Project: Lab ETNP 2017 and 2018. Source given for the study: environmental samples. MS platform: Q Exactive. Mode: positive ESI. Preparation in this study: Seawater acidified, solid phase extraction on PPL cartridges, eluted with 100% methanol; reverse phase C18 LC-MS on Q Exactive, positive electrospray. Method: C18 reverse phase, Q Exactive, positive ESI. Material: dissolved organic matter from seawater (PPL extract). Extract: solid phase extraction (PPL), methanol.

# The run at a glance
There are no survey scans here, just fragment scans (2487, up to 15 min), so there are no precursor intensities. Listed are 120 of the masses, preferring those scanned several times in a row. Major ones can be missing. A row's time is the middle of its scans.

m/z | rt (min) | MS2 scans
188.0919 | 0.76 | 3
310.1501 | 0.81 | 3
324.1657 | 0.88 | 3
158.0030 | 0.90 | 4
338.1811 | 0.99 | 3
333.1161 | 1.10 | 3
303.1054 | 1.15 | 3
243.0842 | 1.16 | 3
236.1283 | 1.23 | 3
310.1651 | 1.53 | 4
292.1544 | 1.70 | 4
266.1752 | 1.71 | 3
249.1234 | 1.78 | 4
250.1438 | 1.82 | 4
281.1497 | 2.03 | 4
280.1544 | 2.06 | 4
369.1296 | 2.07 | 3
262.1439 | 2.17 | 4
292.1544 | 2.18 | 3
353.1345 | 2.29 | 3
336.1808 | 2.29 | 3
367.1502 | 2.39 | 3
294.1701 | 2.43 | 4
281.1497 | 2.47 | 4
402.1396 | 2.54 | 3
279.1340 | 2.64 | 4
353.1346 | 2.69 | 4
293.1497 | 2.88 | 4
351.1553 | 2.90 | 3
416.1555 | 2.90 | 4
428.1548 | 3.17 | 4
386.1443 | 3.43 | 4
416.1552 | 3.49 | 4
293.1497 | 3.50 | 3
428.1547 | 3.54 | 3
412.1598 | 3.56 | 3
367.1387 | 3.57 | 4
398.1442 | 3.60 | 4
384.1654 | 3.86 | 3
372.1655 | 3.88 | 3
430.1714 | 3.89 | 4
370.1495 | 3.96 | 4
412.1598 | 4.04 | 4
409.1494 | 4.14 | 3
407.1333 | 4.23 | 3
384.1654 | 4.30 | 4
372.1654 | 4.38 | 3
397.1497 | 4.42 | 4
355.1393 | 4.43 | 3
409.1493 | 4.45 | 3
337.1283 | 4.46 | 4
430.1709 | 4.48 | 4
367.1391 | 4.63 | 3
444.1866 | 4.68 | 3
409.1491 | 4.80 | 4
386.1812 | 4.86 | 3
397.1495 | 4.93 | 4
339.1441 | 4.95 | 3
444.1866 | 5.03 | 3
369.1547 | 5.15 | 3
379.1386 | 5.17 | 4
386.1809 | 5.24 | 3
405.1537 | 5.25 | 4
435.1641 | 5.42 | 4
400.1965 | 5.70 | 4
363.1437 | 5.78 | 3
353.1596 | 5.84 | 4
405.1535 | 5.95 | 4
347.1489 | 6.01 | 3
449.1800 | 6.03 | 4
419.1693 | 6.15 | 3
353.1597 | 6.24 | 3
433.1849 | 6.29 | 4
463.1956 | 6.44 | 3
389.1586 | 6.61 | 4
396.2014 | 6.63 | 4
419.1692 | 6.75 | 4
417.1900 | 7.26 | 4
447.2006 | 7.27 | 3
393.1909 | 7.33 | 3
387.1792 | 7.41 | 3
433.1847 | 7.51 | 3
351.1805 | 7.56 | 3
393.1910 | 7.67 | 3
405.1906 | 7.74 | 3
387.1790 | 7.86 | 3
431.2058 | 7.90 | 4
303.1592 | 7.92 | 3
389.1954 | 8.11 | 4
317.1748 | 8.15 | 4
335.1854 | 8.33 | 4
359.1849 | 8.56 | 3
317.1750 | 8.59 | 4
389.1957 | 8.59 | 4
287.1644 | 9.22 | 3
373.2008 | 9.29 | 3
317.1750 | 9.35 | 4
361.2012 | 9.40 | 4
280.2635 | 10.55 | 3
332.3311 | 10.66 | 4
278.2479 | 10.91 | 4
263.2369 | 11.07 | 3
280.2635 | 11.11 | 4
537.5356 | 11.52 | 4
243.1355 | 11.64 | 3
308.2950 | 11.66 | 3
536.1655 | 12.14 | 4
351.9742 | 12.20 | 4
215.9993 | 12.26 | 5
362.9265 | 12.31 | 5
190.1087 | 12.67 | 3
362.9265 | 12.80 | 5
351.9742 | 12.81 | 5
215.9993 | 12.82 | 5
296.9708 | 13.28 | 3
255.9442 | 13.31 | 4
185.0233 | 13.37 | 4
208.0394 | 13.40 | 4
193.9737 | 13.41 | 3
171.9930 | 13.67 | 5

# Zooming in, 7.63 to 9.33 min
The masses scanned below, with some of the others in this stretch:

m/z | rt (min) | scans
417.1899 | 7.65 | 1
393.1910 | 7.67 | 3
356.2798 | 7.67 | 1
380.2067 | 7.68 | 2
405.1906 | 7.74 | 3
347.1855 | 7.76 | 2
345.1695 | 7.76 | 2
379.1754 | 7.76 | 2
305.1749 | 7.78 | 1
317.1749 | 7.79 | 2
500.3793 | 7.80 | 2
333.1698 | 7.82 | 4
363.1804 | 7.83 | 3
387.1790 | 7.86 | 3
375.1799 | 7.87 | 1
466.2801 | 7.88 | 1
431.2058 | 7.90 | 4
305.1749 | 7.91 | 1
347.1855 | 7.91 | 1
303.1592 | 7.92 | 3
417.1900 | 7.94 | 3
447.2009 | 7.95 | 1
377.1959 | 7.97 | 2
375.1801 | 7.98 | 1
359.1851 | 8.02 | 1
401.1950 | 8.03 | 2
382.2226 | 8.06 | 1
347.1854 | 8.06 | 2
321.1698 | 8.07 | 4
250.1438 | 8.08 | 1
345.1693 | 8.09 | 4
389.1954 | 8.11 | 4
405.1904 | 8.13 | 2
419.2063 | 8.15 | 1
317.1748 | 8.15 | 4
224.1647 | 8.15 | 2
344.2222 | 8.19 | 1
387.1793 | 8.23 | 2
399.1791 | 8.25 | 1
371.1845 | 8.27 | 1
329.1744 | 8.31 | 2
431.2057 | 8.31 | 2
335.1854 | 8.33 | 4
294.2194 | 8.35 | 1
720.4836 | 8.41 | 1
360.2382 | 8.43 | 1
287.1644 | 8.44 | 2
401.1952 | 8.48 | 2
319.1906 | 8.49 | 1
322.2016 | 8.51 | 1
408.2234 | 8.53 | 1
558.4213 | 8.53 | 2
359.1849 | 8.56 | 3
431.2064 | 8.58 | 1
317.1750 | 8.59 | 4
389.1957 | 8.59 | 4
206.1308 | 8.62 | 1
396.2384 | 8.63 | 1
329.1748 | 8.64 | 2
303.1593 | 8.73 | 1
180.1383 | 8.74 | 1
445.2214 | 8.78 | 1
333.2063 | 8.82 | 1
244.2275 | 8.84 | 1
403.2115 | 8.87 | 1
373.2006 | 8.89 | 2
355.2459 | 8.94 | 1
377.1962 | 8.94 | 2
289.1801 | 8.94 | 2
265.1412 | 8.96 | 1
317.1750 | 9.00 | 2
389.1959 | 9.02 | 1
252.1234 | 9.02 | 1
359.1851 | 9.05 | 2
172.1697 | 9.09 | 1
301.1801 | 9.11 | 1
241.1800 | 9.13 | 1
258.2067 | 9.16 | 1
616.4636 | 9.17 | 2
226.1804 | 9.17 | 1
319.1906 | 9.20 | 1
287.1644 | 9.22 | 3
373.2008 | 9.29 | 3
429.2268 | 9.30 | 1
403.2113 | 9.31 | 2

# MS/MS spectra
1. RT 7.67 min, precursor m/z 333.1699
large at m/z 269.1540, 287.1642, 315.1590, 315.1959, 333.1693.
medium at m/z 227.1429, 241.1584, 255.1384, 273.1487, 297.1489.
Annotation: Ion formula C19H25O5+; adduct and structure open.
Assigned peaks: 227.1429 C16H19O+ loss of C3H6O4 | 241.1584 C17H21O+ loss of C2H4O4 | 255.1384 C17H19O2+ loss of C2H6O3 | 269.1540 C18H21O2+ loss of CH2O2 + H2O | 273.1487 C17H21O3+ loss of C2H4O2 | 287.1642 C18H23O3+ loss of CH2O2 | 297.1489 C19H21O3+ loss of 2 H2O | 315.1590 C19H23O4+ loss of H2O | 333.1693 C19H25O5+ precursor

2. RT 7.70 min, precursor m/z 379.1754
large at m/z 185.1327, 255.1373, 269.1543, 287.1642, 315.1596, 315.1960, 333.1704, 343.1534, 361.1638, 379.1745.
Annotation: C20H27O7+; most likely C20H26O7 as [M+H]+. No structure assigned.
Assigned peaks: 185.1327 C14H17+ loss of C6H10O7 | 255.1373 C17H19O2+ loss of C3H8O5 | 269.1543 C18H21O2+ loss of C2H6O5 | 287.1642 C18H23O3+ loss of C2H4O4 | 315.1596 C19H23O4+ loss of CH2O2 + H2O | 333.1704 C19H25O5+ loss of CH2O2 | 343.1534 C20H23O5+ loss of 2 H2O | 379.1745 C20H27O7+ precursor

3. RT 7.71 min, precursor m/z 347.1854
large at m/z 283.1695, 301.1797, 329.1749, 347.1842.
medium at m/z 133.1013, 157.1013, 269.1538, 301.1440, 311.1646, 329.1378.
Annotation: Ion formula C20H27O5+; adduct and structure open.
Assigned peaks: 133.1013 C10H13+ | 157.1013 C12H13+ loss of C8H14O5 | 269.1538 C18H21O2+ loss of C2H6O3 | 283.1695 C19H23O2+ loss of CH2O2 + H2O | 301.1440 C18H21O4+ loss of C2H6O | 301.1797 C19H25O3+ loss of CH2O2 | 311.1646 C20H23O3+ loss of 2 H2O | 329.1749 C20H25O4+ loss of H2O | 347.1842 C20H27O5+ precursor

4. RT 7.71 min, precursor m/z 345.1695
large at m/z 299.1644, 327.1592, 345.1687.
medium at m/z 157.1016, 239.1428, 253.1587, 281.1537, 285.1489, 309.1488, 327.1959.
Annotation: Ion formula C20H25O5+; adduct and structure open.
Assigned peaks: 157.1016 C12H13+ loss of C8H12O5 | 239.1428 C17H19O+ loss of C3H6O4 | 253.1587 C18H21O+ loss of C2H4O4 | 281.1537 C19H21O2+ loss of CH2O2 + H2O | 285.1489 C18H21O3+ loss of C2H4O2 | 299.1644 C19H23O3+ loss of CH2O2 | 309.1488 C20H21O3+ loss of 2 H2O | 327.1592 C20H23O4+ loss of H2O | 345.1687 C20H25O5+ precursor

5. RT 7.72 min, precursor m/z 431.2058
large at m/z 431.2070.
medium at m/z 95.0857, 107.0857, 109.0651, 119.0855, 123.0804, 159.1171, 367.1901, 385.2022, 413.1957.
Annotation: Tentative composition C24H31O7+.
Assigned peaks: 95.0857 C7H11+ | 107.0857 C8H11+ | 109.0651 C7H9O+ | 119.0855 C9H11+ | 123.0804 C8H11O+ | 159.1171 C12H15+ | 367.1901 C23H27O4+ loss of CH2O2 + H2O | 385.2022 C23H29O5+ loss of CH2O2 | 413.1957 C24H29O6+ loss of H2O | 431.2070 C24H31O7+ precursor

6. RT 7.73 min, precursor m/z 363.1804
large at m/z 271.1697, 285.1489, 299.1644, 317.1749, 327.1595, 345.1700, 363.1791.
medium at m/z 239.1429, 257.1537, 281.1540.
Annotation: Ion formula C20H27O6+; adduct and structure open.
Assigned peaks: 239.1429 C17H19O+ loss of C3H8O5 | 257.1537 C17H21O2+ loss of C3H6O4 | 271.1697 C18H23O2+ loss of C2H4O4 | 281.1540 C19H21O2+ | 285.1489 C18H21O3+ loss of C2H6O3 | 299.1644 C19H23O3+ loss of CH2O2 + H2O | 317.1749 C19H25O4+ loss of CH2O2 | 327.1595 C20H23O4+ loss of 2 H2O | 345.1700 C20H25O5+ loss of H2O | 363.1791 C20H27O6+ precursor

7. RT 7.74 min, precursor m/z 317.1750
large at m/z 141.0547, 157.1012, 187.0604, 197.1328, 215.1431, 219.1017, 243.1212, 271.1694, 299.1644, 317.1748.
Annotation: Ion formula C19H25O4+; adduct and structure open.
Assigned peaks: 141.0547 C7H9O3+ loss of C12H16O | 157.1012 C12H13+ loss of C7H12O4 | 197.1328 C15H17+ loss of C4H8O4 | 215.1431 C15H19O+ loss of C4H6O3 | 219.1017 C13H15O3+ loss of C6H10O | 271.1694 C18H23O2+ loss of CH2O2 | 299.1644 C19H23O3+ loss of H2O | 317.1748 C19H25O4+ precursor

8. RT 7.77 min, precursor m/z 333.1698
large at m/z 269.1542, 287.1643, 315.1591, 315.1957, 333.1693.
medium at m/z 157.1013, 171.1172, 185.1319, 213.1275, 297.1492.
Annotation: Ion formula C19H25O5+; adduct and structure open.
Assigned peaks: 157.1013 C12H13+ loss of C7H12O5 | 171.1172 C13H15+ loss of C6H10O5 | 185.1319 C14H17+ loss of C5H8O5 | 213.1275 C15H17O+ loss of C4H8O4 | 269.1542 C18H21O2+ loss of CH2O2 + H2O | 287.1643 C18H23O3+ loss of CH2O2 | 297.1492 C19H21O3+ loss of 2 H2O | 315.1591 C19H23O4+ loss of H2O | 333.1693 C19H25O5+ precursor

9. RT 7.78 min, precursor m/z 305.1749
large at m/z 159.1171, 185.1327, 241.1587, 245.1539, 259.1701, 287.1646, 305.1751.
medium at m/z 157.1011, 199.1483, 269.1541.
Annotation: Ion formula C18H25O4+; adduct and structure open.
Assigned peaks: 157.1011 C12H13+ loss of C6H12O4 | 159.1171 C12H15+ loss of C6H10O4 | 185.1327 C14H17+ loss of C4H8O4 | 199.1483 C15H19+ loss of C3H6O4 | 241.1587 C17H21O+ loss of CH2O2 + H2O | 245.1539 C16H21O2+ loss of C2H4O2 | 259.1701 C17H23O2+ loss of CH2O2 | 269.1541 C18H21O2+ loss of 2 H2O | 287.1646 C18H23O3+ loss of H2O | 305.1751 C18H25O4+ precursor

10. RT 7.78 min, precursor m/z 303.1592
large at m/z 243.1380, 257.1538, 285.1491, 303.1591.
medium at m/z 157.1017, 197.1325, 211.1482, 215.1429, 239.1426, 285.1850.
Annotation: Ion formula C18H23O4+; adduct and structure open.
Assigned peaks: 157.1017 C12H13+ loss of C6H10O4 | 197.1325 C15H17+ loss of C3H6O4 | 211.1482 C16H19+ loss of C2H4O4 | 215.1429 C15H19O+ loss of C3H4O3 | 239.1426 C17H19O+ loss of CH2O2 + H2O | 243.1380 C16H19O2+ loss of C2H4O2 | 257.1538 C17H21O2+ loss of CH2O2 | 285.1491 C18H21O3+ loss of H2O | 303.1591 C18H23O4+ precursor

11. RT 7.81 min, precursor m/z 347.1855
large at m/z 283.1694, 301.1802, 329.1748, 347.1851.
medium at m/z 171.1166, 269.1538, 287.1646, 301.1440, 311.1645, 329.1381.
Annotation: Ion formula C20H27O5+; adduct and structure open.
Assigned peaks: 171.1166 C13H15+ loss of C7H12O5 | 269.1538 C18H21O2+ loss of C2H6O3 | 283.1694 C19H23O2+ loss of CH2O2 + H2O | 287.1646 C18H23O3+ loss of C2H4O2 | 301.1440 C18H21O4+ loss of C2H6O | 301.1802 C19H25O3+ loss of CH2O2 | 311.1645 C20H23O3+ loss of 2 H2O | 329.1748 C20H25O4+ loss of H2O | 347.1851 C20H27O5+ precursor

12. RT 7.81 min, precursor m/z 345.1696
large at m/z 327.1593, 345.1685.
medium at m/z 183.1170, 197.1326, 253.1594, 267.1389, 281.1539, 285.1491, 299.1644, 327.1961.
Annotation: Ion formula C20H25O5+; adduct and structure open.
Assigned peaks: 183.1170 C14H15+ loss of C6H10O5 | 197.1326 C15H17+ loss of C5H8O5 | 253.1594 C18H21O+ loss of C2H4O4 | 267.1389 C18H19O2+ loss of C2H6O3 | 281.1539 C19H21O2+ loss of CH2O2 + H2O | 285.1491 C18H21O3+ loss of C2H4O2 | 299.1644 C19H23O3+ loss of CH2O2 | 327.1593 C20H23O4+ loss of H2O | 345.1685 C20H25O5+ precursor

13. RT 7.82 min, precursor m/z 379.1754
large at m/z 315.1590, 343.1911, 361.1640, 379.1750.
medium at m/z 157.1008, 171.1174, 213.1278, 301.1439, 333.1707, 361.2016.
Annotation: C20H27O7+; most likely C20H26O7 as [M+H]+. No structure assigned.
Possible structures for C20H26O7 [M+H]+ (probability): Chaparrinone, CC1=CC(=O)C(O)C2(C)C1CC1OC(=O)CC3C(C)C(O)C4(O)OCC13C42: 0.19 | COC1=C(CO)C2CC(=O)OC3CC4CCC(O)C(=O)C4(C)C(C1=O)C32C: 0.07 | other: 0.74
Assigned peaks: 157.1008 C12H13+ | 171.1174 C13H15+ | 213.1278 C15H17O+ loss of C5H10O6 | 301.1439 C18H21O4+ loss of C2H6O3 | 315.1590 C19H23O4+ loss of CH2O2 + H2O | 333.1707 C19H25O5+ loss of CH2O2 | 361.1640 C20H25O6+ loss of H2O | 379.1750 C20H27O7+ precursor

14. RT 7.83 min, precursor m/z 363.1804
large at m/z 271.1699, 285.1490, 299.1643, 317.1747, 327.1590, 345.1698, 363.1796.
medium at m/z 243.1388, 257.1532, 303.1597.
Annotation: C20H27O6+; most likely C20H26O6 as [M+H]+. No structure assigned.
Assigned peaks: 243.1388 C16H19O2+ loss of C4H8O4 | 257.1532 C17H21O2+ loss of C3H6O4 | 271.1699 C18H23O2+ loss of C2H4O4 | 285.1490 C18H21O3+ loss of C2H6O3 | 299.1643 C19H23O3+ loss of CH2O2 + H2O | 303.1597 C18H23O4+ loss of C2H4O2 | 317.1747 C19H25O4+ loss of CH2O2 | 327.1590 C20H23O4+ loss of 2 H2O | 345.1698 C20H25O5+ loss of H2O | 363.1796 C20H27O6+ precursor

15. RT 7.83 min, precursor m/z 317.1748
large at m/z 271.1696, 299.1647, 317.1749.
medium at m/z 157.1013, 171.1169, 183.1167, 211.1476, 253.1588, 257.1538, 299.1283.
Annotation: Ion formula C19H25O4+; adduct and structure open.
Assigned peaks: 157.1013 C12H13+ loss of C7H12O4 | 171.1169 C13H15+ loss of C6H10O4 | 183.1167 C14H15+ loss of C5H10O4 | 211.1476 C16H19+ loss of C3H6O4 | 253.1588 C18H21O+ loss of CH2O2 + H2O | 257.1538 C17H21O2+ loss of C2H4O2 | 271.1696 C18H23O2+ loss of CH2O2 | 299.1647 C19H23O3+ loss of H2O | 317.1749 C19H25O4+ precursor

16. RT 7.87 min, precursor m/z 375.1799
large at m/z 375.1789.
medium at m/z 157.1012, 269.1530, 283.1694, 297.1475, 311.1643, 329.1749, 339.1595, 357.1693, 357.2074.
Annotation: Ion formula C21H27O6+; adduct and structure open.
Assigned peaks: 157.1012 C12H13+ | 269.1530 C18H21O2+ loss of C3H6O4 | 283.1694 C19H23O2+ loss of C2H4O4 | 311.1643 C20H23O3+ loss of CH2O2 + H2O | 329.1749 C20H25O4+ loss of CH2O2 | 339.1595 C21H23O4+ loss of 2 H2O | 357.1693 C21H25O5+ loss of H2O | 375.1789 C21H27O6+ precursor

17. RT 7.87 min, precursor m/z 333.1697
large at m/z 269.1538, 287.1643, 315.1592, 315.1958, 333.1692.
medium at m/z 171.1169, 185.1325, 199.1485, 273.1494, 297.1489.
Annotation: Ion formula C19H25O5+; adduct and structure open.
Assigned peaks: 171.1169 C13H15+ loss of C6H10O5 | 185.1325 C14H17+ loss of C5H8O5 | 199.1485 C15H19+ loss of C4H6O5 | 269.1538 C18H21O2+ loss of CH2O2 + H2O | 273.1494 C17H21O3+ loss of C2H4O2 | 287.1643 C18H23O3+ loss of CH2O2 | 297.1489 C19H21O3+ loss of 2 H2O | 315.1592 C19H23O4+ loss of H2O | 333.1692 C19H25O5+ precursor

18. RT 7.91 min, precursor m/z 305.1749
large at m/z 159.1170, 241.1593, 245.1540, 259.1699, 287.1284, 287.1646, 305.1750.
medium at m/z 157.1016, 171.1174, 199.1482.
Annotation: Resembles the [M+H]+ spectrum of parthenolide (C=C1C(=O)OC2C1CCC(C)=CCCC1(C)OC21, m/z 249.1485); the precursor differs by +C3H4O. Ion C18H25O4+, neutral C18H24O4. The formula is firmer than the structure.
Assigned peaks: 157.1016 C12H13+ loss of C6H12O4 | 159.1170 C12H15+ loss of C6H10O4 | 171.1174 C13H15+ loss of C5H10O4 | 241.1593 C17H21O+ loss of CH2O2 + H2O | 245.1540 C16H21O2+ loss of C2H4O2 | 259.1699 C17H23O2+ loss of CH2O2 | 287.1646 C18H23O3+ loss of H2O | 305.1750 C18H25O4+ precursor

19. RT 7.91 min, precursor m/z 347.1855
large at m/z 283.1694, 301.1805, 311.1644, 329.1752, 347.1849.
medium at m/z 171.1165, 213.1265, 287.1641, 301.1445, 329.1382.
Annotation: Ion formula C20H27O5+; adduct and structure open.
Assigned peaks: 171.1165 C13H15+ loss of C7H12O5 | 283.1694 C19H23O2+ loss of CH2O2 + H2O | 287.1641 C18H23O3+ loss of C2H4O2 | 301.1445 C18H21O4+ loss of C2H6O | 301.1805 C19H25O3+ loss of CH2O2 | 311.1644 C20H23O3+ loss of 2 H2O | 329.1752 C20H25O4+ loss of H2O | 347.1849 C20H27O5+ precursor

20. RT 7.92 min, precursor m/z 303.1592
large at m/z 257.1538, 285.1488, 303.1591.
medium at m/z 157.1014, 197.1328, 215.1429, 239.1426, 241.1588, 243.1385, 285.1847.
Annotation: Ion formula C18H23O4+; adduct and structure open.
Assigned peaks: 157.1014 C12H13+ loss of C6H10O4 | 197.1328 C15H17+ loss of C3H6O4 | 215.1429 C15H19O+ loss of C3H4O3 | 239.1426 C17H19O+ loss of CH2O2 + H2O | 241.1588 C17H21O+ loss of CH2O3 | 243.1385 C16H19O2+ loss of C2H4O2 | 257.1538 C17H21O2+ loss of CH2O2 | 285.1488 C18H21O3+ loss of H2O | 303.1591 C18H23O4+ precursor

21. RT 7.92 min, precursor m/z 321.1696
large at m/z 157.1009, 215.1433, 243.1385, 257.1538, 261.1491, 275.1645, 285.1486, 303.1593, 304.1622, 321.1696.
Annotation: C18H25O5+; most likely C18H24O5 as [M+H]+. No structure assigned.
Assigned peaks: 157.1009 C12H13+ loss of C6H12O5 | 215.1433 C15H19O+ loss of C3H6O4 | 243.1385 C16H19O2+ loss of C2H6O3 | 257.1538 C17H21O2+ loss of CH2O2 + H2O | 261.1491 C16H21O3+ loss of C2H4O2 | 275.1645 C17H23O3+ loss of CH2O2 | 285.1486 C18H21O3+ loss of 2 H2O | 303.1593 C18H23O4+ loss of H2O | 321.1696 C18H25O5+ precursor

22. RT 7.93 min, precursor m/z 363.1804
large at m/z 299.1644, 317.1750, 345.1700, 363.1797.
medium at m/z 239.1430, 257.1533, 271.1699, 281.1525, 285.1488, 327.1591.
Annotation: C20H27O6+; most likely C20H26O6 as [M+H]+. No structure assigned.
Assigned peaks: 239.1430 C17H19O+ loss of C3H8O5 | 257.1533 C17H21O2+ loss of C3H6O4 | 271.1699 C18H23O2+ loss of C2H4O4 | 285.1488 C18H21O3+ loss of C2H6O3 | 299.1644 C19H23O3+ loss of CH2O2 + H2O | 317.1750 C19H25O4+ loss of CH2O2 | 327.1591 C20H23O4+ loss of 2 H2O | 345.1700 C20H25O5+ loss of H2O | 363.1797 C20H27O6+ precursor

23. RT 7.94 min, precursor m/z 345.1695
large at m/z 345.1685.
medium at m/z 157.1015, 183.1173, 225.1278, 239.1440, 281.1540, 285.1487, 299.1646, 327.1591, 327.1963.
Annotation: Ion formula C20H25O5+; adduct and structure open.
Assigned peaks: 157.1015 C12H13+ loss of C8H12O5 | 183.1173 C14H15+ loss of C6H10O5 | 225.1278 C16H17O+ loss of C4H8O4 | 239.1440 C17H19O+ loss of C3H6O4 | 281.1540 C19H21O2+ loss of CH2O2 + H2O | 285.1487 C18H21O3+ loss of C2H4O2 | 299.1646 C19H23O3+ loss of CH2O2 | 327.1591 C20H23O4+ loss of H2O | 345.1685 C20H25O5+ precursor

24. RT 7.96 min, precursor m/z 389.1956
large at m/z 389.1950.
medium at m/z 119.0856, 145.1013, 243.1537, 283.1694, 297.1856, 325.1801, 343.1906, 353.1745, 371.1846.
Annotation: Ion formula C22H29O6+; adduct and structure open.
Assigned peaks: 119.0856 C9H11+ | 145.1013 C11H13+ | 283.1694 C19H23O2+ loss of C3H6O4 | 297.1856 C20H25O2+ loss of C2H4O4 | 325.1801 C21H25O3+ loss of CH2O2 + H2O | 343.1906 C21H27O4+ loss of CH2O2 | 353.1745 C22H25O4+ loss of 2 H2O | 371.1846 C22H27O5+ loss of H2O | 389.1950 C22H29O6+ precursor

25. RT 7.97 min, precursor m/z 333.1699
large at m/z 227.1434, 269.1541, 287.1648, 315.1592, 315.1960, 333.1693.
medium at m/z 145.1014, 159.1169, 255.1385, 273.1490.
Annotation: Ion formula C19H25O5+; adduct and structure open.
Assigned peaks: 145.1014 C11H13+ loss of C8H12O5 | 159.1169 C12H15+ loss of C7H10O5 | 227.1434 C16H19O+ loss of C3H6O4 | 255.1385 C17H19O2+ loss of C2H6O3 | 269.1541 C18H21O2+ loss of CH2O2 + H2O | 273.1490 C17H21O3+ loss of C2H4O2 | 287.1648 C18H23O3+ loss of CH2O2 | 315.1592 C19H23O4+ loss of H2O | 333.1693 C19H25O5+ precursor

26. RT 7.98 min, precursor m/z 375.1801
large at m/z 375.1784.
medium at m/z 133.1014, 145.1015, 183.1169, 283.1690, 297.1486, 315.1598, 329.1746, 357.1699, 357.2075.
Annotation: Ion formula C21H27O6+; adduct and structure open.
Assigned peaks: 133.1014 C10H13+ | 145.1015 C11H13+ | 183.1169 C14H15+ loss of C7H12O6 | 283.1690 C19H23O2+ loss of C2H4O4 | 297.1486 C19H21O3+ loss of C2H6O3 | 315.1598 C19H23O4+ loss of C2H4O2 | 329.1746 C20H25O4+ loss of CH2O2 | 357.1699 C21H25O5+ loss of H2O | 375.1784 C21H27O6+ precursor

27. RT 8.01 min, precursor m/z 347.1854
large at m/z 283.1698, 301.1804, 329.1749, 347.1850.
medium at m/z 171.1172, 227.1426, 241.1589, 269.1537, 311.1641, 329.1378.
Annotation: Ion formula C20H27O5+; adduct and structure open.
Assigned peaks: 171.1172 C13H15+ loss of C7H12O5 | 227.1426 C16H19O+ loss of C4H8O4 | 241.1589 C17H21O+ loss of C3H6O4 | 269.1537 C18H21O2+ loss of C2H6O3 | 283.1698 C19H23O2+ loss of CH2O2 + H2O | 301.1804 C19H25O3+ loss of CH2O2 | 311.1641 C20H23O3+ loss of 2 H2O | 329.1749 C20H25O4+ loss of H2O | 347.1850 C20H27O5+ precursor

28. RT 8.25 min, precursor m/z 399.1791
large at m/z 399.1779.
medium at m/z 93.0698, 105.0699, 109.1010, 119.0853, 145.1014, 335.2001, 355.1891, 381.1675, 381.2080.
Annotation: Tentative composition C21H28NaO6+. This ion alone may not settle the call.
Assigned peaks: 93.0698 C7H9+ | 105.0699 C8H9+ | 109.1010 C8H13+ | 119.0853 C9H11+ | 145.1014 C11H13+ | 355.1891 C20H28NaO4+ loss of CO2 | 381.1675 C21H26NaO5+ loss of H2O | 399.1779 C21H28NaO6+ precursor

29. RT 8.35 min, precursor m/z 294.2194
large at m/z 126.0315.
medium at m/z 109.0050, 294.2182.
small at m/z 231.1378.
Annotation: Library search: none. Ranked ion formulas (unconfirmed): C14H33NO3P+, score 0.09.

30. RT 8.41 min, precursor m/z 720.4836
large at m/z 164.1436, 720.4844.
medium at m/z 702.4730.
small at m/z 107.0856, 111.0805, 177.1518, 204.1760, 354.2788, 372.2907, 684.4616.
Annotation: C44H66NO7+; most likely C44H65NO7 as [M+H]+. No structure assigned. Likely class: Azepines.
Possible structures for C44H65NO7 [M+H]+ (probability): C=C1CCCC2=NCC(C)C(C)CC23CCC(C2(C)C=C(C)C(=O)O2)=C(C)C3C=C(C)C(O)CC2OC3(CCC4(OC(CCC4(C)O)C1)O3)CC2C: 0.48 | other: 0.52
Assigned peaks: 107.0856 C8H11+ | 111.0805 C7H11O+ | 164.1436 C11H18N+ | 354.2788 C24H36NO+ | 372.2907 C24H38NO2+ | 684.4616 C44H62NO5+ loss of 2 H2O | 702.4730 C44H64NO6+ loss of H2O | 720.4844 C44H66NO7+ precursor

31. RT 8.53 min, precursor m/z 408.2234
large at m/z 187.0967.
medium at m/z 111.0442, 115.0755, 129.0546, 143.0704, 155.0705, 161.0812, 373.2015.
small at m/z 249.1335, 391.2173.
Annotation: C18H34NO9+; most likely C18H30O9 as [M+NH4]+. No structure assigned. Likely class: Carboxylic acids and derivatives.
Possible structures for C18H30O9 [M+NH4]+ (probability): COC(=O)CCCCC(=O)OCCOCCOC(=O)CCCCC(=O)OC (in silico): 0.16 | CCCC(C(=O)OC)C(=O)OCCOCCOC(=O)C(CCC)C(=O)OC: 0.05 | COC(=O)C(C(=O)OCCOCCOC(=O)C(C(=O)OC)C(C)C)C(C)C: 0.05 | other: 0.74
Assigned peaks: 111.0442 C6H7O2+ | 115.0755 C6H11O2+ | 129.0546 C6H9O3+ | 143.0704 C7H11O3+ | 155.0705 C8H11O3+ | 161.0812 C7H13O4+ | 187.0967 C9H15O4+ | 249.1335 C11H21O6+ loss of C7H13NO3

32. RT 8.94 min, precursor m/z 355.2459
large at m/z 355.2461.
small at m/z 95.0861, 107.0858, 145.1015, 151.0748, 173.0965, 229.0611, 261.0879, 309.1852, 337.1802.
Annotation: Ion formula C18H36NaO5+; adduct and structure open. This ion alone may not settle the call.

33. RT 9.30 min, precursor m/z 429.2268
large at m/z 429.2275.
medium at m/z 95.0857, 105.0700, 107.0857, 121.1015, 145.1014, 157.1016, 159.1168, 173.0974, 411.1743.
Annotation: Tentative composition C25H33O6+.
Assigned peaks: 95.0857 C7H11+ | 105.0700 C8H9+ | 107.0857 C8H11+ | 121.1015 C9H13+ | 145.1014 C11H13+ | 157.1016 C12H13+ | 159.1168 C12H15+ | 429.2275 C25H33O6+ precursor

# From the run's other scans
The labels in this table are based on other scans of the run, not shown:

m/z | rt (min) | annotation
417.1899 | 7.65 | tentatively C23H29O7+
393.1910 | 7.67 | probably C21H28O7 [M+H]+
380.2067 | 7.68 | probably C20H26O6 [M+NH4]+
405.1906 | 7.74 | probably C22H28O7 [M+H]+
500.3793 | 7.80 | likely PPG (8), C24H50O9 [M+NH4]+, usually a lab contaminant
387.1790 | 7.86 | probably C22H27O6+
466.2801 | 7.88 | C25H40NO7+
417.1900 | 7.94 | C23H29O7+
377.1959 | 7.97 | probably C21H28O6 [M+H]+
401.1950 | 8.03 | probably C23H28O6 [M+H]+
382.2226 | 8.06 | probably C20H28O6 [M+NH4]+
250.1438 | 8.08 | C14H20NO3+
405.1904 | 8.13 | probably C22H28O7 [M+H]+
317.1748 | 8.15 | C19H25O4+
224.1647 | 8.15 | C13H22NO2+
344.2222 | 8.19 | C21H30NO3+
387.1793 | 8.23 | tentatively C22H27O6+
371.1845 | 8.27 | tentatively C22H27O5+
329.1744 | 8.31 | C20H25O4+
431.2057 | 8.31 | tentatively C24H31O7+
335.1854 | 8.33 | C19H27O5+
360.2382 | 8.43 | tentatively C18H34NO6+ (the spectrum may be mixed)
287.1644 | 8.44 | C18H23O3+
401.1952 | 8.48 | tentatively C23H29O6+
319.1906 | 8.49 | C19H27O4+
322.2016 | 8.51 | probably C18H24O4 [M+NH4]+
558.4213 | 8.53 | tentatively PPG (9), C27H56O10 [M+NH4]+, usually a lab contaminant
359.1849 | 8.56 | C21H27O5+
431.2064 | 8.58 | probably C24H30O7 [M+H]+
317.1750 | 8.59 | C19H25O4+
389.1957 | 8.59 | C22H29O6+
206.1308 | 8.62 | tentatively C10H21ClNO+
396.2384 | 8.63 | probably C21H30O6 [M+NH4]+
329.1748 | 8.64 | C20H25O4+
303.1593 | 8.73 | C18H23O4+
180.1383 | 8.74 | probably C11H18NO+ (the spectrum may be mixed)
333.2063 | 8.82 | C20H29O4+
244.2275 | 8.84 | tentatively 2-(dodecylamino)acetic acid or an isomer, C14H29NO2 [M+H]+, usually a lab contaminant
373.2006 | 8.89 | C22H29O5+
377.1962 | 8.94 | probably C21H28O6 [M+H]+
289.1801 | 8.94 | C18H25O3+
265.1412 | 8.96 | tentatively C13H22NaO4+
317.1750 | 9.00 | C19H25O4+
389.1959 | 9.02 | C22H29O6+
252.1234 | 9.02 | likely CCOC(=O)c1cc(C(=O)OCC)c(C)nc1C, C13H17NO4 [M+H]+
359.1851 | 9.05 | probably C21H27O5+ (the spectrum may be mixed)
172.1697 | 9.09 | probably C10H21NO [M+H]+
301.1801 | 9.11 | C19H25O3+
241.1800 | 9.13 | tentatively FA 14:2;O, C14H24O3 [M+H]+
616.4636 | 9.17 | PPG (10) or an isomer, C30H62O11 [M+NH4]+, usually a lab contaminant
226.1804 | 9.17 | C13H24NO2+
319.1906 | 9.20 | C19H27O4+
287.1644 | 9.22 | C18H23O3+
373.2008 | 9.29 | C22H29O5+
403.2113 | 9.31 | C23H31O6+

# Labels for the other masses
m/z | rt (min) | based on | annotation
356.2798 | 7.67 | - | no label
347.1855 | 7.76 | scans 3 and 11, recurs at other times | C20H27O5+ (perhaps background, or a peak's tail)
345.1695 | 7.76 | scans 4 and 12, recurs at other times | C20H25O5+ (perhaps background, or a peak's tail)
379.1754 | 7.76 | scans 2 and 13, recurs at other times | probably C20H26O7 [M+H]+ (perhaps background, or a peak's tail)
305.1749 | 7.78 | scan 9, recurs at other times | C18H25O4+ (perhaps background, or a peak's tail)
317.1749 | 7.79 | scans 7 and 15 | C19H25O4+
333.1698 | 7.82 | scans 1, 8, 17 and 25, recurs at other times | C19H25O5+ (perhaps background, or a peak's tail)
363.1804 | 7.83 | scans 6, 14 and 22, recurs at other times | probably C20H26O6 [M+H]+ (perhaps background, or a peak's tail)
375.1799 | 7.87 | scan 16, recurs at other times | C21H27O6+ (perhaps background, or a peak's tail)
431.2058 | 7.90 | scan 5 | tentatively C24H31O7+
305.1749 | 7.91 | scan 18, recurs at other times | probably C18H24O4 [M+H]+ (perhaps background, or a peak's tail)
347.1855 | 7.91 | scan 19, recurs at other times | C20H27O5+ (perhaps background, or a peak's tail)
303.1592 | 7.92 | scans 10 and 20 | C18H23O4+
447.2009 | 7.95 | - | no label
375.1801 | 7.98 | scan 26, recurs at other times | C21H27O6+ (perhaps background, or a peak's tail)
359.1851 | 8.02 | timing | probably [M+H-H2O]+ of the molecule that gives 377.1959 (C21H28O6)
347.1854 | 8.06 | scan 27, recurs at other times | C20H27O5+ (perhaps background, or a peak's tail)
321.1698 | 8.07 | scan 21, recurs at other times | probably C18H24O5 [M+H]+ (perhaps background, or a peak's tail)
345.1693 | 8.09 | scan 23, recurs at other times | C20H25O5+ (perhaps background, or a peak's tail)
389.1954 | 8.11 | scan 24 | C22H29O6+
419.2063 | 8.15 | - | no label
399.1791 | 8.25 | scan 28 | tentatively C21H28NaO6+
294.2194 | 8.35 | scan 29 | no label
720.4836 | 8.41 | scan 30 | probably C44H65NO7 [M+H]+
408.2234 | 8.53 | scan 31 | probably C18H30O9 [M+NH4]+
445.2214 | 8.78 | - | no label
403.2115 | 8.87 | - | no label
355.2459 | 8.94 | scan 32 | probably C18H36NaO5+
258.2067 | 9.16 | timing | probably [M+NH4]+ of the molecule that gives 241.1800 (tentatively FA 14:2;O)
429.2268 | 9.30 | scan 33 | tentatively C25H33O6+

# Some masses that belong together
- At 7.97 min, 2 masses probably come from one molecule, C21H28O6: 377.1959 [M+H]+ and 359.1851 [M+H-H2O]+.
- At 9.13 min, 2 masses probably come from one molecule, tentatively FA 14:2;O (C14H24O3): 241.1800 [M+H]+ and 258.2067 [M+NH4]+.